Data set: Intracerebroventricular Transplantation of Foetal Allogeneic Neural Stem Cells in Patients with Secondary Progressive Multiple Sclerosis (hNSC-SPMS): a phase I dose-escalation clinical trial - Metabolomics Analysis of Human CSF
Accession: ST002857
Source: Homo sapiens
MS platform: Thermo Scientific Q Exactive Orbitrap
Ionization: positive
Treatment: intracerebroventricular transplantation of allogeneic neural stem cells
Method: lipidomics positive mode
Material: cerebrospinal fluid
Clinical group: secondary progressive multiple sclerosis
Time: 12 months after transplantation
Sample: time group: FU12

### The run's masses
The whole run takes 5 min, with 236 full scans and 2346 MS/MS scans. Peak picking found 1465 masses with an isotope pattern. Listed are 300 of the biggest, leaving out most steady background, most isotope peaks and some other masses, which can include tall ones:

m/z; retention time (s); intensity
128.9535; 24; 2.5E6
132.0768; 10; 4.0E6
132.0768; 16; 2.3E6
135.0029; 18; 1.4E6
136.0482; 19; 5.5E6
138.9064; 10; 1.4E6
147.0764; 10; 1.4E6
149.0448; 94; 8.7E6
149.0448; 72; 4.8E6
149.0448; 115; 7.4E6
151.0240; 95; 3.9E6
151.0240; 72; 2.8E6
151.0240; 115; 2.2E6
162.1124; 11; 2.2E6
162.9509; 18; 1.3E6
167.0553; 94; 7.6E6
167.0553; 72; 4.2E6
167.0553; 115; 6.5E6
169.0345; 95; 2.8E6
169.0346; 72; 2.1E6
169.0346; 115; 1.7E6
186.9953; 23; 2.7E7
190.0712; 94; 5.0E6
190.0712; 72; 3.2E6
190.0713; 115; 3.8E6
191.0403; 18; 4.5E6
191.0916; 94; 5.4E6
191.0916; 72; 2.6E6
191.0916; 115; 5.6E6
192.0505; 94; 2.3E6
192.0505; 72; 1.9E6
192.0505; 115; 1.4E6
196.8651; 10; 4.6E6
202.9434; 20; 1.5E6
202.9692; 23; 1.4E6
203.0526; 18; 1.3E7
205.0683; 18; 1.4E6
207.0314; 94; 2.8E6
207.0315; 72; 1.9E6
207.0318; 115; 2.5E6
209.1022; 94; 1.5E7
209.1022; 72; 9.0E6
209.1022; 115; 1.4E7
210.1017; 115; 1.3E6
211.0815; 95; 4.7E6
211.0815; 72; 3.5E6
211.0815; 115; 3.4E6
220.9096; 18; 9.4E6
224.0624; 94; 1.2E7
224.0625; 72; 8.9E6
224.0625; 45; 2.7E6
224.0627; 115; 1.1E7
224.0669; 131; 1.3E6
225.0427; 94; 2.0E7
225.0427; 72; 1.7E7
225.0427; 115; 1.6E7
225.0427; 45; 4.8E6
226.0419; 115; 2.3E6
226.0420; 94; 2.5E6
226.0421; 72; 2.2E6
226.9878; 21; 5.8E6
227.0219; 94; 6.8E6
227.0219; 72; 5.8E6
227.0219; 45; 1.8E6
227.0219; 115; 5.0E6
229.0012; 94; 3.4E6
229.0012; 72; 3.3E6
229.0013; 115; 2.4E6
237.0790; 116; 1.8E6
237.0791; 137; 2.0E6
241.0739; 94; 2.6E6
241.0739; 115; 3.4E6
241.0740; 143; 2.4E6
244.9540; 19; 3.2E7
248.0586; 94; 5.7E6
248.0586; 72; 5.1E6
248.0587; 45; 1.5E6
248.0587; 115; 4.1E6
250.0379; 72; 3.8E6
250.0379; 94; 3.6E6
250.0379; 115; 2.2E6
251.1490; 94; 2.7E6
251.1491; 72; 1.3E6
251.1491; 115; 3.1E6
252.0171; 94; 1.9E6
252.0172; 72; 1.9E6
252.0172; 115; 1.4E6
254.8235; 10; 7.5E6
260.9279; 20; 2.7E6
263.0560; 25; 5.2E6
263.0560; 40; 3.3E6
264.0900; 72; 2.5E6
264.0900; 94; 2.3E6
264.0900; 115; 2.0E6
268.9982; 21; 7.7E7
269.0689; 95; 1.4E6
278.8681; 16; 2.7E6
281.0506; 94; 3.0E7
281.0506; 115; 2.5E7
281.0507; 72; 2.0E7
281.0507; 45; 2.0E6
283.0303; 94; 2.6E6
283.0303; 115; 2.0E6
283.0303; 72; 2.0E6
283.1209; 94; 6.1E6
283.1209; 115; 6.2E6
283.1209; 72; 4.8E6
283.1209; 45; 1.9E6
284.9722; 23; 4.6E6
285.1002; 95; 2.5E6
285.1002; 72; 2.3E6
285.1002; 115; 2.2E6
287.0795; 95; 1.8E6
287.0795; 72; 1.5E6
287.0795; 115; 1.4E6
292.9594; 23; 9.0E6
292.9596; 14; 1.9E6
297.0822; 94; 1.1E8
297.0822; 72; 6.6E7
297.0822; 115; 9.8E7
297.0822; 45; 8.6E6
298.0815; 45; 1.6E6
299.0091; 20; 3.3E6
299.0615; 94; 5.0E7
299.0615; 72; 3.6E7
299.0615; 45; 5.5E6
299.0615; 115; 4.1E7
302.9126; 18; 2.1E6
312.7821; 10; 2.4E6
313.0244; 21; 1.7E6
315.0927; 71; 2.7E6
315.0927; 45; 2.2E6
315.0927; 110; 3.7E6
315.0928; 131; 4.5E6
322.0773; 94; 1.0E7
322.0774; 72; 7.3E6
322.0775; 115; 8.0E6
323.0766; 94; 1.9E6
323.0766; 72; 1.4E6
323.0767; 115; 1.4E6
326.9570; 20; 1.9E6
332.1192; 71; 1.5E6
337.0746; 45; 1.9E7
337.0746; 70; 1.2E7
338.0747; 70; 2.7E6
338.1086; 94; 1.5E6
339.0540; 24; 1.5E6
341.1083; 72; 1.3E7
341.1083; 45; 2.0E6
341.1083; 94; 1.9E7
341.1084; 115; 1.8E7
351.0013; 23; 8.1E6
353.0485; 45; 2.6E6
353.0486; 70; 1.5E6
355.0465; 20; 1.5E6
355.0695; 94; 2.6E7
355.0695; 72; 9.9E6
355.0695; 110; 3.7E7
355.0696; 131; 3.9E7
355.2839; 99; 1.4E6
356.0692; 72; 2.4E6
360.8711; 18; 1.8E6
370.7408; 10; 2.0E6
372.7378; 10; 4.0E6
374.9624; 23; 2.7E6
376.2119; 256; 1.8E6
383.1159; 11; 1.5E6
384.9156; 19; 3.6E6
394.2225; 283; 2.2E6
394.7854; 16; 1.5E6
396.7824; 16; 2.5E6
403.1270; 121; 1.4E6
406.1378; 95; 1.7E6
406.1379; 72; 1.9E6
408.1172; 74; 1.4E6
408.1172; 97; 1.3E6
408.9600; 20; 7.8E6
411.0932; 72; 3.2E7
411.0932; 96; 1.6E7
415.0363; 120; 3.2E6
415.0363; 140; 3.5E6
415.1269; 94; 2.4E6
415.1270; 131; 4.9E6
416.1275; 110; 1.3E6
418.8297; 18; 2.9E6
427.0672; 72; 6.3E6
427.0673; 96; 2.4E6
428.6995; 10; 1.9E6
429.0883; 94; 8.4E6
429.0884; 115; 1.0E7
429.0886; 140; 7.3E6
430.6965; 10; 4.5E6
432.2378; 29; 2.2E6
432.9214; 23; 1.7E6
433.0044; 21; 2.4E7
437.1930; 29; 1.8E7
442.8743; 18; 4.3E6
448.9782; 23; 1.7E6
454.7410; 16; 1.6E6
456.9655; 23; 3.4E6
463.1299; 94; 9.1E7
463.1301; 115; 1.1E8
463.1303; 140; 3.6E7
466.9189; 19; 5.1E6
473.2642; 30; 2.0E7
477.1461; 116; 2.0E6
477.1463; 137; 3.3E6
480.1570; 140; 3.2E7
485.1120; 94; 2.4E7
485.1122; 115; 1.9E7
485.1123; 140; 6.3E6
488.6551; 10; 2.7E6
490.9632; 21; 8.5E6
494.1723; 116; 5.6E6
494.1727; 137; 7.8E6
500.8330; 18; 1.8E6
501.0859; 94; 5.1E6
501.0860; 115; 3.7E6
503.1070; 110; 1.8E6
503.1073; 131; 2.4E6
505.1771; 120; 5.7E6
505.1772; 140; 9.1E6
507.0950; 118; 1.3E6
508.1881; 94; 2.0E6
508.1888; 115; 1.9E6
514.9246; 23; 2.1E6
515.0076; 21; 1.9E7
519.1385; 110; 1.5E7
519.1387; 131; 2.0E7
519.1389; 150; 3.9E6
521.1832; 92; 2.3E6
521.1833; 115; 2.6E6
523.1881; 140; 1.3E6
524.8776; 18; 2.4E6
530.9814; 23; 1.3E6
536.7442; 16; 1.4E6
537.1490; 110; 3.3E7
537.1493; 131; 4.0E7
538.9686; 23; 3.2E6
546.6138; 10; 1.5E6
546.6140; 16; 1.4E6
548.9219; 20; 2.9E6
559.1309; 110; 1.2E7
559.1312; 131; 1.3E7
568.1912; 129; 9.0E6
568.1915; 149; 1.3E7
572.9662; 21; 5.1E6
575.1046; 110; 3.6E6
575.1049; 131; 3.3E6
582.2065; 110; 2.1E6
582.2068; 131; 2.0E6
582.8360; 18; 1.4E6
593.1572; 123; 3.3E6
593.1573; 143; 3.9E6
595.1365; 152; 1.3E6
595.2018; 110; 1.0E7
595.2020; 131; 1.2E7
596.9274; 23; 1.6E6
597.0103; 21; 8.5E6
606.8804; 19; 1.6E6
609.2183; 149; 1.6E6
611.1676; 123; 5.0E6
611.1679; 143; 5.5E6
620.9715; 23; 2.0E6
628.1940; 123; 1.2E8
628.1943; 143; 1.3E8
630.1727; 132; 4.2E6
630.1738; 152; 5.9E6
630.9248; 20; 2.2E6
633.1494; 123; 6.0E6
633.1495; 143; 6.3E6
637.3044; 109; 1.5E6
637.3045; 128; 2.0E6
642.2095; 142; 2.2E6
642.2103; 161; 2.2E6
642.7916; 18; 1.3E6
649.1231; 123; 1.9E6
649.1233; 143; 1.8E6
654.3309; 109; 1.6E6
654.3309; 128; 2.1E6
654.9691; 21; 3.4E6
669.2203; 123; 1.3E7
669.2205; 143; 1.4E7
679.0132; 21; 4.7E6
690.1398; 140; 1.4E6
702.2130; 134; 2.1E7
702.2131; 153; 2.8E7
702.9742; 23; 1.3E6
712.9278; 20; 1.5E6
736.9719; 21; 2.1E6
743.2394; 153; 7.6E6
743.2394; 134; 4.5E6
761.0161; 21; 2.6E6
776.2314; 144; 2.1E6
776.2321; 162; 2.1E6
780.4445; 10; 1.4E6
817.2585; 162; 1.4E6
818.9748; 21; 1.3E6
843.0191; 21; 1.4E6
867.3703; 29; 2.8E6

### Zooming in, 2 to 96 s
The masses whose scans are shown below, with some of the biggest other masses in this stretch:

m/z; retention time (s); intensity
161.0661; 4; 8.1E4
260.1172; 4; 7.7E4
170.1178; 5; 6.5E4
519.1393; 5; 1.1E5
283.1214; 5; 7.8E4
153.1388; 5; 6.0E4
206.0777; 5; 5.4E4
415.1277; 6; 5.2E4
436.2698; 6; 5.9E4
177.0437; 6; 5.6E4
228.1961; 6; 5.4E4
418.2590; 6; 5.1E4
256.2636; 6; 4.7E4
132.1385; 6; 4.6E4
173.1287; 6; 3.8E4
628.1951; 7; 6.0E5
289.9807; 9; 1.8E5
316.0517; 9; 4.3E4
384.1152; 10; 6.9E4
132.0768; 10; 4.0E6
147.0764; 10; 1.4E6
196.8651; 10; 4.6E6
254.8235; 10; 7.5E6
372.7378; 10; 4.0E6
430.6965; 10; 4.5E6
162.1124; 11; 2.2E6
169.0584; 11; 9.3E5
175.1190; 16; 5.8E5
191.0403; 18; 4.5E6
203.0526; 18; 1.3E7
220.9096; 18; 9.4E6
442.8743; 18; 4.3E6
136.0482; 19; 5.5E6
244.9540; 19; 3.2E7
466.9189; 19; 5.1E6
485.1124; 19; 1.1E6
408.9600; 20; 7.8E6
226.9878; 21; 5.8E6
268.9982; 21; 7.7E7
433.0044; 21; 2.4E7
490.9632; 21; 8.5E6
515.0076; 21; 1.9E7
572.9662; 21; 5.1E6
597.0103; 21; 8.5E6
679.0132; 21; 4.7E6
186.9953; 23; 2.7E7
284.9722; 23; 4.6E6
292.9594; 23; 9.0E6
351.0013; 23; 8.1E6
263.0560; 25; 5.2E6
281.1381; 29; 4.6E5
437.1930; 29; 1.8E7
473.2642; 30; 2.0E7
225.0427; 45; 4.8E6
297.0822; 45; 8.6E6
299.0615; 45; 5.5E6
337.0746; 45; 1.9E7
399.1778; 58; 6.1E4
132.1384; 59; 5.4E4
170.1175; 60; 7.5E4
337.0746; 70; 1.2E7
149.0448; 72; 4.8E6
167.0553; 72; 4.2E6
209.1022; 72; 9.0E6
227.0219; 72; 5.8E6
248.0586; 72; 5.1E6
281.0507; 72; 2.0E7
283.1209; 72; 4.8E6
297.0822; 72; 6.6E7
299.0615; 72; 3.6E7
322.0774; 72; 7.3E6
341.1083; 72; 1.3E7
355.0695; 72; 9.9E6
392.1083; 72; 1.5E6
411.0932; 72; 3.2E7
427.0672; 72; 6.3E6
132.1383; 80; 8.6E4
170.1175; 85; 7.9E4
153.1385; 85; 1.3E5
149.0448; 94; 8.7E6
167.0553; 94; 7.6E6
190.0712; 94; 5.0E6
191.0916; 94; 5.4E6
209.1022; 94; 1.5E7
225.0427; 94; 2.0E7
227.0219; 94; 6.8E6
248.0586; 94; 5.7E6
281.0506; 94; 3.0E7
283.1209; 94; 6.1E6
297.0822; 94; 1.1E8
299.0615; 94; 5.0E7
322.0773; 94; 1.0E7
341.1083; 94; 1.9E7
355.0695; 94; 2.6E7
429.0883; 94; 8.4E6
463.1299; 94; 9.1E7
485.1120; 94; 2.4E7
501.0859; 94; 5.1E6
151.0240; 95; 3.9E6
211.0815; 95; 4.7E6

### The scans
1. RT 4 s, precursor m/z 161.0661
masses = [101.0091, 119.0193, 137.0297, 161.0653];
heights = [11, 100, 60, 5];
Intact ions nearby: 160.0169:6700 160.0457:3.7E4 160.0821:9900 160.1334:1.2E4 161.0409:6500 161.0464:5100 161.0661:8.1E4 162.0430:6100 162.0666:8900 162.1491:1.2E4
Probably not a sample metabolite as such: magnesium adduct ion, MgC5H13O4+. Confidence 0.81.

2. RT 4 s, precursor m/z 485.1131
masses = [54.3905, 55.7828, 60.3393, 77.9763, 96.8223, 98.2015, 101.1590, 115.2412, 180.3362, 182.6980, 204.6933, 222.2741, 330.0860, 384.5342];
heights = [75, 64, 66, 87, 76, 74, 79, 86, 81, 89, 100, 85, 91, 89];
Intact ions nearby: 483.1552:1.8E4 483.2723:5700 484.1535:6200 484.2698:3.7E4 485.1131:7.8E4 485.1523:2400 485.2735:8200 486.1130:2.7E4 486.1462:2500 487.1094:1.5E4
Ion formula probably C23H21F3N2NaO3S+. This ion alone may not settle the call. Much of the strong signal is not assigned to this ion.

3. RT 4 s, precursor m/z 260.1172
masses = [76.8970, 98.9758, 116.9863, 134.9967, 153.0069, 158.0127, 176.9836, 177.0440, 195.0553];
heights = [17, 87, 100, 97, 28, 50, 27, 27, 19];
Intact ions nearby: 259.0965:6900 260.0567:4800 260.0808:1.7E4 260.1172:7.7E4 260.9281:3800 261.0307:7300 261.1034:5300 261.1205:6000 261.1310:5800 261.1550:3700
Probably not a sample metabolite as such: calcium adduct ion, CaC10H22NO4+. Confidence 0.93.

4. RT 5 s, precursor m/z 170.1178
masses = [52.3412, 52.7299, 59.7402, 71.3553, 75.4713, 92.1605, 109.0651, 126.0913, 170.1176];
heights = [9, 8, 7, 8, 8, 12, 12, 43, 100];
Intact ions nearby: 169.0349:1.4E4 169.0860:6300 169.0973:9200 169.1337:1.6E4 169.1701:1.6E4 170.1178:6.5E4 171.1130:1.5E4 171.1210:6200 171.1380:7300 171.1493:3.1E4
Composition C9H16NO2+; not identified further. Confidence 0.99.
Assigned peaks:
170.1176 C9H16NO2+ (precursor)
126.0913 C7H12NO+ (C2H4O lost)
109.0651 C7H9O+ (C2H7NO lost)

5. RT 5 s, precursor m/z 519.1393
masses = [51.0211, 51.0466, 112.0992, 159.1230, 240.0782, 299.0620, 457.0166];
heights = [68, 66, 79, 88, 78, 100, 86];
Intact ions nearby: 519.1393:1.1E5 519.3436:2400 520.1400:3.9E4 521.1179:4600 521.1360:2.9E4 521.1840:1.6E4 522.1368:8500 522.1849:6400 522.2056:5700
Reads as siloxane background ion. A better scan would help confirm this. Confidence 0.93.

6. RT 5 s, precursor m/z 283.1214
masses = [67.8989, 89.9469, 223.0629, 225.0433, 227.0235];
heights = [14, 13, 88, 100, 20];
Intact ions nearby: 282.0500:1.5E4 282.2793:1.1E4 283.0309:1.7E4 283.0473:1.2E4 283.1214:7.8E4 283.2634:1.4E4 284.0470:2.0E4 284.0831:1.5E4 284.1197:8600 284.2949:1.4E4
Reads as siloxane background ion. Confidence 0.95.

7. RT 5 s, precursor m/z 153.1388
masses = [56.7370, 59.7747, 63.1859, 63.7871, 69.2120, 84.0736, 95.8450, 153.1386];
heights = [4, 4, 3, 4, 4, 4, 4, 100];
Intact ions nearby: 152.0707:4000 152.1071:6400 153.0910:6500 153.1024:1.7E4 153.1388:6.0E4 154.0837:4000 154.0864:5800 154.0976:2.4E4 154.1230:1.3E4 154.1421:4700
Ion formula probably C9H17N2+. A better scan would help confirm this.

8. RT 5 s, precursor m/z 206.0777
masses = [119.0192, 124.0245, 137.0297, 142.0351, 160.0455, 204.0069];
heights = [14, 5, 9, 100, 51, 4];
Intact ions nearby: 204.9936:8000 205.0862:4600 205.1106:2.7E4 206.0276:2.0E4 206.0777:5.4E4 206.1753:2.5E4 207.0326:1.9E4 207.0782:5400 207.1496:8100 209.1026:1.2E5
Probably not a sample metabolite as such: magnesium adduct ion, MgC8H12N3O2+. Confidence 0.63. The spectrum may be mixed.

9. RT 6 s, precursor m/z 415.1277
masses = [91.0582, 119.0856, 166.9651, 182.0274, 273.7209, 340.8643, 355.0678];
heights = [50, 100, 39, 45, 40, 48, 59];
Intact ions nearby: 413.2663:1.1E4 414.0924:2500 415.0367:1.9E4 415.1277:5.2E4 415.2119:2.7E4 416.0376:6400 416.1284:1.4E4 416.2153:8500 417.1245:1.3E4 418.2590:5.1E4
Reads as siloxane background ion. A better scan would help confirm this. Confidence 0.93.

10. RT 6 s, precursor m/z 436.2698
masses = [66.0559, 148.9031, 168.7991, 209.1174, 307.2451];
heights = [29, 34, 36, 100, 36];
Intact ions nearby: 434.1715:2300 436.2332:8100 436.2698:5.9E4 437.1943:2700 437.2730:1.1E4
Ion formula probably C24H38NO6+.

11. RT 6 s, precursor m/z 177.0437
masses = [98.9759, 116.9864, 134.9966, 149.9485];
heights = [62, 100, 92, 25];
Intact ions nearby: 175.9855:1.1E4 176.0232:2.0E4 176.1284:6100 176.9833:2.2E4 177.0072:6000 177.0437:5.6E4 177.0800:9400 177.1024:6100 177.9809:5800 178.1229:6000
Probably not a sample metabolite as such: calcium adduct ion, CaC5H13O4+. Confidence 0.96.

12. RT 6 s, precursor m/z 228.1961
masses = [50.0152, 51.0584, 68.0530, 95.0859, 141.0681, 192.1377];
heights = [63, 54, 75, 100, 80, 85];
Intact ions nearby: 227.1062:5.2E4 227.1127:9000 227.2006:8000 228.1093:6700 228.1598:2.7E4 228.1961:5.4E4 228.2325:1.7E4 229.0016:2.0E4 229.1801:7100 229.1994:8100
Ion formula probably C13H26NO2+. The spectrum may be mixed.

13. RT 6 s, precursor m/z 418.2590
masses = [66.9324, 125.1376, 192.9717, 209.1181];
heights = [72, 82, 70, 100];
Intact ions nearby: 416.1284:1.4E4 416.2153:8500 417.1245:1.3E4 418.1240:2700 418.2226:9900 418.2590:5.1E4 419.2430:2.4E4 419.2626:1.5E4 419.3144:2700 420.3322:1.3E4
Ion formula probably C24H36NO5+. Much of the strong signal is not assigned to this ion.

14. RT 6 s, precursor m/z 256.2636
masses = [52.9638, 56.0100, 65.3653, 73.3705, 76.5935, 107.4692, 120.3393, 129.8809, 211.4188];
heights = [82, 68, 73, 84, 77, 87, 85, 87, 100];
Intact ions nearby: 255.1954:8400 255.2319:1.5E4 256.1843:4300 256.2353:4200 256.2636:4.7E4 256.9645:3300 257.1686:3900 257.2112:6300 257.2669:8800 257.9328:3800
Ion formula probably C16H34NO+. Much of the strong signal is not assigned to this ion.

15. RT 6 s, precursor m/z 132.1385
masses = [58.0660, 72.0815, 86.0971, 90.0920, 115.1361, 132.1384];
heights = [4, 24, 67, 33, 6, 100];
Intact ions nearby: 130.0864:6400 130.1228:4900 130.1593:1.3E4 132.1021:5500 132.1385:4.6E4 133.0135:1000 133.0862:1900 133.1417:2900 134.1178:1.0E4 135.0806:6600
C7H18NO+; most likely C7H17NO as [M+H]+. No structure assigned. Confidence 0.79. Likely class: Organonitrogen compounds.
Assigned peaks:
132.1384 C7H18NO+ (precursor)
90.0920 C4H12NO+ (C3H6 lost)
86.0971 C5H12N+ (C2H6O lost)
72.0815 C4H10N+ (C3H8O lost)
58.0660 C3H8N+ (C4H10O lost)
Possible structures for C7H17NO [M+H]+ (probability):
N-methyl-N-propylpropan-1-amine oxide, CCC[N+](C)([O-])CCC (in silico) (0.13)
other (0.87)

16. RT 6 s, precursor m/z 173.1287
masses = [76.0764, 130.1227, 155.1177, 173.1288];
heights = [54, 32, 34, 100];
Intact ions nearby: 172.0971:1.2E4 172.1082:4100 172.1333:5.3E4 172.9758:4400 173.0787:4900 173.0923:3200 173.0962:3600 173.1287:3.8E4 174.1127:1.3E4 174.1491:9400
Composition C8H17N2O2+; not identified further. Confidence 0.98.
Assigned peaks:
173.1288 C8H17N2O2+ (precursor)
155.1177 C8H15N2O+ (H2O lost)
130.1227 C7H16NO+ (HNCO lost)
76.0764 C3H10NO+ (C5H7NO lost)

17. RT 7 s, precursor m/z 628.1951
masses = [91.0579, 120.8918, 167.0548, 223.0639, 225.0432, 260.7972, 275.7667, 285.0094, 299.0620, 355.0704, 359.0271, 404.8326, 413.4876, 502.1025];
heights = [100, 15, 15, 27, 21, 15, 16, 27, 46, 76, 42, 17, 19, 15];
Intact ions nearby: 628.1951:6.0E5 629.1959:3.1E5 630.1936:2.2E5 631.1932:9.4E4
Reads as siloxane background ion. Confidence 0.95.

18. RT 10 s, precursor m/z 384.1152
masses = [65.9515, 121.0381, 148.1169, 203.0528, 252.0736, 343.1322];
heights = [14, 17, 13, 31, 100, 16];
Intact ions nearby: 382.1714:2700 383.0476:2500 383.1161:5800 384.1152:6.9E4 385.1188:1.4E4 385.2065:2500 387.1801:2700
[M+H]+ of C14H17N5O8; best candidate, uncertain: S-N6-succinyladenosine, O=C(O)CC(Nc1ncnc2c1ncn2C1OC(CO)C(O)C1O)C(=O)O. Confidence 0.57.
Assigned peaks:
252.0736 C9H10N5O4+ (C5H8O4 lost)
Possible structures for C14H17N5O8 [M+H]+ (probability):
S-N6-succinyladenosine, O=C(O)CC(Nc1ncnc2c1ncn2C1OC(CO)C(O)C1O)C(=O)O (0.57)
other (0.43)

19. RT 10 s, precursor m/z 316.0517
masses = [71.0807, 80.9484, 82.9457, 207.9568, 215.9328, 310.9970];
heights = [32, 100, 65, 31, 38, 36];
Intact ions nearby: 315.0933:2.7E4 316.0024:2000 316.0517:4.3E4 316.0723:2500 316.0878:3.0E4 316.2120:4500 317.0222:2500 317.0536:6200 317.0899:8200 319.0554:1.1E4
Reads as inorganic or metal-containing ion. Confidence 0.65.

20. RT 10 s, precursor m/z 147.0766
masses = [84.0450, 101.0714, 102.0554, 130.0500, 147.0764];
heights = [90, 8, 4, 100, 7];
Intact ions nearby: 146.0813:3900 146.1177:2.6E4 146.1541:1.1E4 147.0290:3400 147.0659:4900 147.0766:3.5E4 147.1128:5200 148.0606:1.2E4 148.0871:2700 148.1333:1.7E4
C5H10N2O3, seen as [M+H]+. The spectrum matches Glutamine, N=C(O)CCC(N)C(=O)O (MSI level 2). A positional isomer or stereoisomer could give the same spectrum. (Carboxylic acids and derivatives).
Assigned peaks:
147.0764 C5H11N2O3+ (precursor)
130.0500 C5H8NO3+ (NH3 lost)
102.0554 C4H8NO2+ (CH3NO lost)
101.0714 C4H9N2O+ (CH2O2 lost)
84.0450 C4H6NO+ (CH5NO2 lost)

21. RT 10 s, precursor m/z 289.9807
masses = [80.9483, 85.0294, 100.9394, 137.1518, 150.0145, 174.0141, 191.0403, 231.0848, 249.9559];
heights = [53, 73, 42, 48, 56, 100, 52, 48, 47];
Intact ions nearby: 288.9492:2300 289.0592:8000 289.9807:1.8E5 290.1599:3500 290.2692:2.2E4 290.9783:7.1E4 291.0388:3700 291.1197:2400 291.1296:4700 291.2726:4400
Reads as inorganic or metal-containing ion. A better scan would help confirm this. Confidence 0.78.

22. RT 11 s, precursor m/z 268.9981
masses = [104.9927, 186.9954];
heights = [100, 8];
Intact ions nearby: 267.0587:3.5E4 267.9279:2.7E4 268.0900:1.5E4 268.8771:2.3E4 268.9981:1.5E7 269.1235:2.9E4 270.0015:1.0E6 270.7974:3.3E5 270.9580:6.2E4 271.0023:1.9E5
Probably not a sample metabolite as such: salt cluster ion, C6H9O6Na4+. Confidence 0.97.

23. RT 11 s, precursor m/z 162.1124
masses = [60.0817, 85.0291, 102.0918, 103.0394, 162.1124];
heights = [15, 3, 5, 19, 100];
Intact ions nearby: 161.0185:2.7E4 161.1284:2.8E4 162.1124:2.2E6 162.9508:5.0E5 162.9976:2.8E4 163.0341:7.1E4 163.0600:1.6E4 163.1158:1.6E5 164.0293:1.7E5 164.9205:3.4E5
Composition C7H16NO3+; not identified further. Confidence 1.00.
Assigned peaks:
162.1124 C7H16NO3+ (precursor)
103.0394 C4H7O3+ (C3H9N lost)
102.0918 C5H12NO+ (C2H4O2 lost)
85.0291 C4H5O2+
60.0817 C3H10N+ (C4H6O3 lost)

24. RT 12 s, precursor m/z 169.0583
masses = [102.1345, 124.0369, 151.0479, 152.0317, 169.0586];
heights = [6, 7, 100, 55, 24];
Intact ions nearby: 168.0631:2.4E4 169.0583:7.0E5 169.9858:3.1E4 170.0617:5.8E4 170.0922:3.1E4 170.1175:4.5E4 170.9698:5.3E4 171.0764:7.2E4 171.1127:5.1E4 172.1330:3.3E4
Comes out with scan 20, and together they fit one molecule, C5H10N2O3, as [M+H]+ there and [M+Na]+ here. C5H10N2O3, seen as [M+Na]+; assigned to Glutamine, NC(=O)CCC(N)C(=O)O. Confidence 0.94. Likely class: Carboxylic acids and derivatives.
Assigned peaks:
169.0586 C5H10N2NaO3+ (precursor)
152.0317 C5H7NNaO3+ (NH3 lost)
151.0479 C5H8N2NaO2+ (H2O lost)
124.0369 C4H7NNaO2+ (CH3NO lost)
Possible structures for C5H10N2O3 [M+Na]+ (probability):
Glutamine, NC(=O)CCC(N)C(=O)O (0.94)
other (0.06)

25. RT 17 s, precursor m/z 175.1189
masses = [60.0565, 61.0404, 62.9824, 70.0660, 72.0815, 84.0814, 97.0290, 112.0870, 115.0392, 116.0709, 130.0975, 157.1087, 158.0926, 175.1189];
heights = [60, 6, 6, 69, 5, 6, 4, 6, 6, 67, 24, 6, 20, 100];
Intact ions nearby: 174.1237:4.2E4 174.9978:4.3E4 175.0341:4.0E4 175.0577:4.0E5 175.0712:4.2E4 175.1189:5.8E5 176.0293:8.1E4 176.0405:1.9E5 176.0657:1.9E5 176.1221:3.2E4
Putatively Arginine (C6H14N4O2, [M+H]+): O=C(O)C(N)CCCNC(=N)N. Compound class: Organic acids and derivatives / Carboxylic acids and derivatives.
Assigned peaks:
175.1189 C6H15N4O2+ (precursor)
158.0926 C6H12N3O2+ (NH3 lost)
157.1087 C6H13N4O+ (H2O lost)
130.0975 C5H12N3O+ (CH3NO lost)
116.0709 C5H10NO2+ from *CCCC(N)C(=O)O
112.0870 C5H10N3+ (CH5NO2 lost)
72.0815 C4H10N+ (C2H5N3O2 lost)
70.0660 C4H8N+ (C2H7N3O2 lost)

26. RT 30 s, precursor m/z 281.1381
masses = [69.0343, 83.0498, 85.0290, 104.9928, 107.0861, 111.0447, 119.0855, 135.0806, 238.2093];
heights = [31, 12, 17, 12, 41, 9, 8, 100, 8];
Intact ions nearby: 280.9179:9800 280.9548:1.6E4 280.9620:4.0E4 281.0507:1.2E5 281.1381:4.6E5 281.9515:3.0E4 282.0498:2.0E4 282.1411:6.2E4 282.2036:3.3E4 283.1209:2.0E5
Composition C15H21O5+; not identified further. Confidence 1.00.
Assigned peaks:
135.0806 C9H11O+ (C6H10O4 lost)
119.0855 C9H11+ (C6H10O5 lost)
111.0447 C6H7O2+ (C9H14O3 lost)
107.0861 C8H11+ (C7H10O5 lost)
85.0290 C4H5O2+ (C11H16O3 lost)
83.0498 C5H7O+ (C10H14O4 lost)
69.0343 C4H5O+
Possible structures for C15H22O6 [M+H-H2O]+ (probability):
Cc1ccc(C2OC(CO)C(O)C(C(O)CO)O2)cc1C (0.27)
Cc1ccc(C2OCC(O)C(C(O)C(O)CO)O2)cc1C (0.09)
Cc1ccc(C2OCC(O)C(C(O)C(O)CO)O2)c(C)c1 (0.07)
other (0.57)

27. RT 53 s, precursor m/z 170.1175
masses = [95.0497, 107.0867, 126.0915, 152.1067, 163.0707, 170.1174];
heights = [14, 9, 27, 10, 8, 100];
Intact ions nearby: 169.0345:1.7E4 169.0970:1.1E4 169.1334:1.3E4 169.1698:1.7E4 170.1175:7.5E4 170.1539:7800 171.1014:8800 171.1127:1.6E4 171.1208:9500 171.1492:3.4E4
Composition C9H16NO2+; not identified further. Confidence 1.00.
Assigned peaks:
170.1174 C9H16NO2+ (precursor)
152.1067 C9H14NO+ (H2O lost)
126.0915 C7H12NO+ (C2H4O lost)
107.0867 C8H11+ (CH5NO2 lost)
95.0497 C6H7O+ (C3H9NO lost)

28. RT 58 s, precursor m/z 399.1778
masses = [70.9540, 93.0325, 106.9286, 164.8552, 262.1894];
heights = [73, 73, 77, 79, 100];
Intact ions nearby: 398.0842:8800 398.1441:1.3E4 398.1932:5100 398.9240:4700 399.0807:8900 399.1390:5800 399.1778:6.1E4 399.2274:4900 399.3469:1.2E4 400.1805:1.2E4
Ion formula probably C21H28NaO6+. This ion alone may not settle the call.

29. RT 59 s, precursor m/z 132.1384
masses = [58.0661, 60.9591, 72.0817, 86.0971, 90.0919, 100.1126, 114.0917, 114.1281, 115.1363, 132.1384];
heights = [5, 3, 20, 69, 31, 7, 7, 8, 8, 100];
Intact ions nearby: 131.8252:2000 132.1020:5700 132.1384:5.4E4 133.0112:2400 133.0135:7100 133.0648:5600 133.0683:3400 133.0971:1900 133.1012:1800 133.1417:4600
C7H18NO+; most likely C7H17NO as [M+H]+. No structure assigned. Confidence 0.79. Likely class: Organonitrogen compounds.
Assigned peaks:
132.1384 C7H18NO+ (precursor)
114.1281 C7H16N+ (H2O lost)
100.1126 C6H14N+ (CH4O lost)
90.0919 C4H12NO+ (C3H6 lost)
86.0971 C5H12N+ (C2H6O lost)
72.0817 C4H10N+ (C3H8O lost)
58.0661 C3H8N+ (C4H10O lost)
Possible structures for C7H17NO [M+H]+ (probability):
N-methyl-N-propylpropan-1-amine oxide, CCC[N+](C)([O-])CCC (in silico) (0.13)
other (0.87)

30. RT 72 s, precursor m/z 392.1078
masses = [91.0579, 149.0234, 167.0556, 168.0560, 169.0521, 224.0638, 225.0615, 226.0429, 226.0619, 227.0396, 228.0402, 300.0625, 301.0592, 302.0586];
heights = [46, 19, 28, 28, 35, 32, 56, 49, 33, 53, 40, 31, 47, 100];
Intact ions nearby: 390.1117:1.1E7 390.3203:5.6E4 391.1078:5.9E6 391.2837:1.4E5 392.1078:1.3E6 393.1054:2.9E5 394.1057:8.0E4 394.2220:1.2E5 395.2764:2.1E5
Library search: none. No confident formula.

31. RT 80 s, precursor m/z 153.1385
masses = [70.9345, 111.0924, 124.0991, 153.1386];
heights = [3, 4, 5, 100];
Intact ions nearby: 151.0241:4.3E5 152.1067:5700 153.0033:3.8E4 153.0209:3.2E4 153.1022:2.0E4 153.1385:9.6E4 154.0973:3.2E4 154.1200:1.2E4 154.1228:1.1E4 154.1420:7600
Composition C9H17N2+; not identified further. Confidence 0.95.
Assigned peaks:
153.1386 C9H17N2+ (precursor)
111.0924 C6H11N2+ (C3H6 lost)

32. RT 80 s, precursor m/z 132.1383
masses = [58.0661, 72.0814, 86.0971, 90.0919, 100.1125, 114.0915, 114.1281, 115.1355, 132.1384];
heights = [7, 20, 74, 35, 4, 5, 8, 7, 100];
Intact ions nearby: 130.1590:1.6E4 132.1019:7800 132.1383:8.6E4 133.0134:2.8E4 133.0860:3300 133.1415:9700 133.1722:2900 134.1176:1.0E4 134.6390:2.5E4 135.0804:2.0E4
C7H18NO+; most likely C7H17NO as [M+H]+. No structure assigned. Confidence 0.79. Likely class: Organonitrogen compounds.
Assigned peaks:
132.1384 C7H18NO+ (precursor)
114.1281 C7H16N+ (H2O lost)
100.1125 C6H14N+ (CH4O lost)
90.0919 C4H12NO+ (C3H6 lost)
86.0971 C5H12N+ (C2H6O lost)
72.0814 C4H10N+ (C3H8O lost)
58.0661 C3H8N+ (C4H10O lost)
Possible structures for C7H17NO [M+H]+ (probability):
N-methyl-N-propylpropan-1-amine oxide, CCC[N+](C)([O-])CCC (in silico) (0.13)
other (0.87)

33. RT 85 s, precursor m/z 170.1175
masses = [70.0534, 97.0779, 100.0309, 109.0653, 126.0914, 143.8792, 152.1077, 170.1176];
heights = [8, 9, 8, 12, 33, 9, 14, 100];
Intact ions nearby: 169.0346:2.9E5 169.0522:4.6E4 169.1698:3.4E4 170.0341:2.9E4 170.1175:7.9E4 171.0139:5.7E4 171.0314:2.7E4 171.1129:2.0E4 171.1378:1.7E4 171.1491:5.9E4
Composition C9H16NO2+; not identified further. Confidence 0.99.
Assigned peaks:
170.1176 C9H16NO2+ (precursor)
152.1077 C9H14NO+ (H2O lost)
126.0914 C7H12NO+ (C2H4O lost)
109.0653 C7H9O+ (C2H7NO lost)

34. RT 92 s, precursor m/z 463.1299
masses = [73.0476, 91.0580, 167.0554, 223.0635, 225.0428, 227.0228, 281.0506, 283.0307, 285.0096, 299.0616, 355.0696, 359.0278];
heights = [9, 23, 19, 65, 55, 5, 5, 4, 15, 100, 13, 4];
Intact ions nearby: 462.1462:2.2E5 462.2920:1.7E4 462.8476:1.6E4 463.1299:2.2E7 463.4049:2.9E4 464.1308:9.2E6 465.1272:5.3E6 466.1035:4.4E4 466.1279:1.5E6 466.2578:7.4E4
Reads as siloxane background ion. Confidence 0.90.

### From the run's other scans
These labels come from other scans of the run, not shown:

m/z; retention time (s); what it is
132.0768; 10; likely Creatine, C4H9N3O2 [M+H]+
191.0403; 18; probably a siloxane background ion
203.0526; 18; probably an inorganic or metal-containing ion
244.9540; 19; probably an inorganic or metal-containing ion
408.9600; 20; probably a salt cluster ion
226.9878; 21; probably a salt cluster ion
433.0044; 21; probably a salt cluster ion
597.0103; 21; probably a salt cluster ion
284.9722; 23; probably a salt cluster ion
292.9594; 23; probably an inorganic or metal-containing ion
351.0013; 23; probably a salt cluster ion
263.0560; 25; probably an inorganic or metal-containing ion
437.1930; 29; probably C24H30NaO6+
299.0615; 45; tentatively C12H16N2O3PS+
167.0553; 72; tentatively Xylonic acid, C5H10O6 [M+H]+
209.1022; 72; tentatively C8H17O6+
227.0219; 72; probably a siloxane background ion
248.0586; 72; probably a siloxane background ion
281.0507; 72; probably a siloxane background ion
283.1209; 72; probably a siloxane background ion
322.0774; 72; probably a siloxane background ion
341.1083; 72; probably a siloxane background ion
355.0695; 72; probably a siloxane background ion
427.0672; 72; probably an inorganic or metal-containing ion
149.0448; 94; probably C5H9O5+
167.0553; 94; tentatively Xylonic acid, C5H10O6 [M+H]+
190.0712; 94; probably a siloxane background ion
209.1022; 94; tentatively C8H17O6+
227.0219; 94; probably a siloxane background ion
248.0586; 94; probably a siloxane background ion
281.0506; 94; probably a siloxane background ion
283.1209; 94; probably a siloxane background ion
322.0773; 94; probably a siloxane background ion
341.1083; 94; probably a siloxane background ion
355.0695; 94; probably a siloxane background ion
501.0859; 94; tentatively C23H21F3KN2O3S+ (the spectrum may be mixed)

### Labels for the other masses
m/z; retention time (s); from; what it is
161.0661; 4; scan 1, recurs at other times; probably a magnesium adduct ion (perhaps background, or a peak's tail)
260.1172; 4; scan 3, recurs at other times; probably a calcium adduct ion (perhaps background, or a peak's tail)
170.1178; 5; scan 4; C9H16NO2+
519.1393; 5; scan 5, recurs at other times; probably a siloxane background ion (perhaps background, or a peak's tail)
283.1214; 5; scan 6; probably a siloxane background ion
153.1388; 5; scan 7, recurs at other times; tentatively C9H17N2+ (perhaps background, or a peak's tail)
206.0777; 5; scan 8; probably a magnesium adduct ion
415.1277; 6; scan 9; probably a siloxane background ion
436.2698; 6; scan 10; tentatively C24H38NO6+
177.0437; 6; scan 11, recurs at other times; probably a calcium adduct ion (perhaps background, or a peak's tail)
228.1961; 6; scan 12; tentatively C13H26NO2+ (the spectrum may be mixed)
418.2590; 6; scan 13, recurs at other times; tentatively C24H36NO5+ (the spectrum may be mixed) (perhaps background, or a peak's tail)
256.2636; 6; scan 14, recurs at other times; tentatively C16H34NO+ (the spectrum may be mixed) (perhaps background, or a peak's tail)
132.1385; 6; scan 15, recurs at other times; probably C7H17NO [M+H]+ (perhaps background, or a peak's tail)
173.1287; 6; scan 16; C8H17N2O2+
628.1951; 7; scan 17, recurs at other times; probably a siloxane background ion (perhaps background, or a peak's tail)
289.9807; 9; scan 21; probably an inorganic or metal-containing ion
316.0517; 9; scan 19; probably an inorganic or metal-containing ion
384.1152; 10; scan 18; tentatively S-N6-succinyladenosine, C14H17N5O8 [M+H]+
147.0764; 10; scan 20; putatively Glutamine, C5H10N2O3 [M+H]+
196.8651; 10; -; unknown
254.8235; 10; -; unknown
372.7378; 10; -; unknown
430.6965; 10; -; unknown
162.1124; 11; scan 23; C7H16NO3+
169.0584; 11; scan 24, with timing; probably [M+Na]+ of the molecule that gives 147.0764 (putatively Glutamine)
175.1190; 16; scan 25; putatively Arginine, C6H14N4O2 [M+H]+
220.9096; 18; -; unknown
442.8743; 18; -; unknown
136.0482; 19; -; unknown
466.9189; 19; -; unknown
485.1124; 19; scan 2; tentatively C23H21F3N2NaO3S+ (the spectrum may be mixed)
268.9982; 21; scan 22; probably a salt cluster ion
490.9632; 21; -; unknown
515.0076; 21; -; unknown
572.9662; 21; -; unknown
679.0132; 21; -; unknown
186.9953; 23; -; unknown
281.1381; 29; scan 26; C15H21O5+
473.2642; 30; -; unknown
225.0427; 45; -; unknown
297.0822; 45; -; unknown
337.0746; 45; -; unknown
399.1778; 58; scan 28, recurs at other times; tentatively C21H28NaO6+ (perhaps background, or a peak's tail)
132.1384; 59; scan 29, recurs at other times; probably C7H17NO [M+H]+ (perhaps background, or a peak's tail)
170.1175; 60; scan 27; C9H16NO2+
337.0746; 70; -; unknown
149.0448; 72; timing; probably [M+H-H2O]+ of the molecule that gives 167.0553 (tentatively Xylonic acid)
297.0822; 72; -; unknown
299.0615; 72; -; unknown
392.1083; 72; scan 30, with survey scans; probably an isotope peak of 389.1112
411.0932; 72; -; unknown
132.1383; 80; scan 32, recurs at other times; probably C7H17NO [M+H]+ (perhaps background, or a peak's tail)
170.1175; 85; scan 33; C9H16NO2+
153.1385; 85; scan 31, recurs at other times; C9H17N2+ (perhaps background, or a peak's tail)
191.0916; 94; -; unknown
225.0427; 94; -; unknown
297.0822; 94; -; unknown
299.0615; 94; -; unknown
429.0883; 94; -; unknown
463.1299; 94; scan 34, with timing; probably [M+H]+ of the molecule that gives 501.0859 (tentatively C23H21F3N2O3S)
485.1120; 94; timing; probably [M+Na]+ of the molecule that gives 501.0859 (tentatively C23H21F3N2O3S)
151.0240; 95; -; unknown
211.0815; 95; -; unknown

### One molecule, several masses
- At 10 s, 2 masses probably come from one molecule, putatively Glutamine (C5H10N2O3): 147.0764 [M+H]+ and 169.0584 [M+Na]+.
- At 72 s, 2 masses probably come from one molecule, tentatively Xylonic acid (C5H10O6): 167.0553 [M+H]+ and 149.0448 [M+H-H2O]+.
- At 94 s, 3 masses probably come from one molecule, C23H21F3N2O3S: 501.0859 [M+K]+, 463.1299 [M+H]+ and 485.1120 [M+Na]+.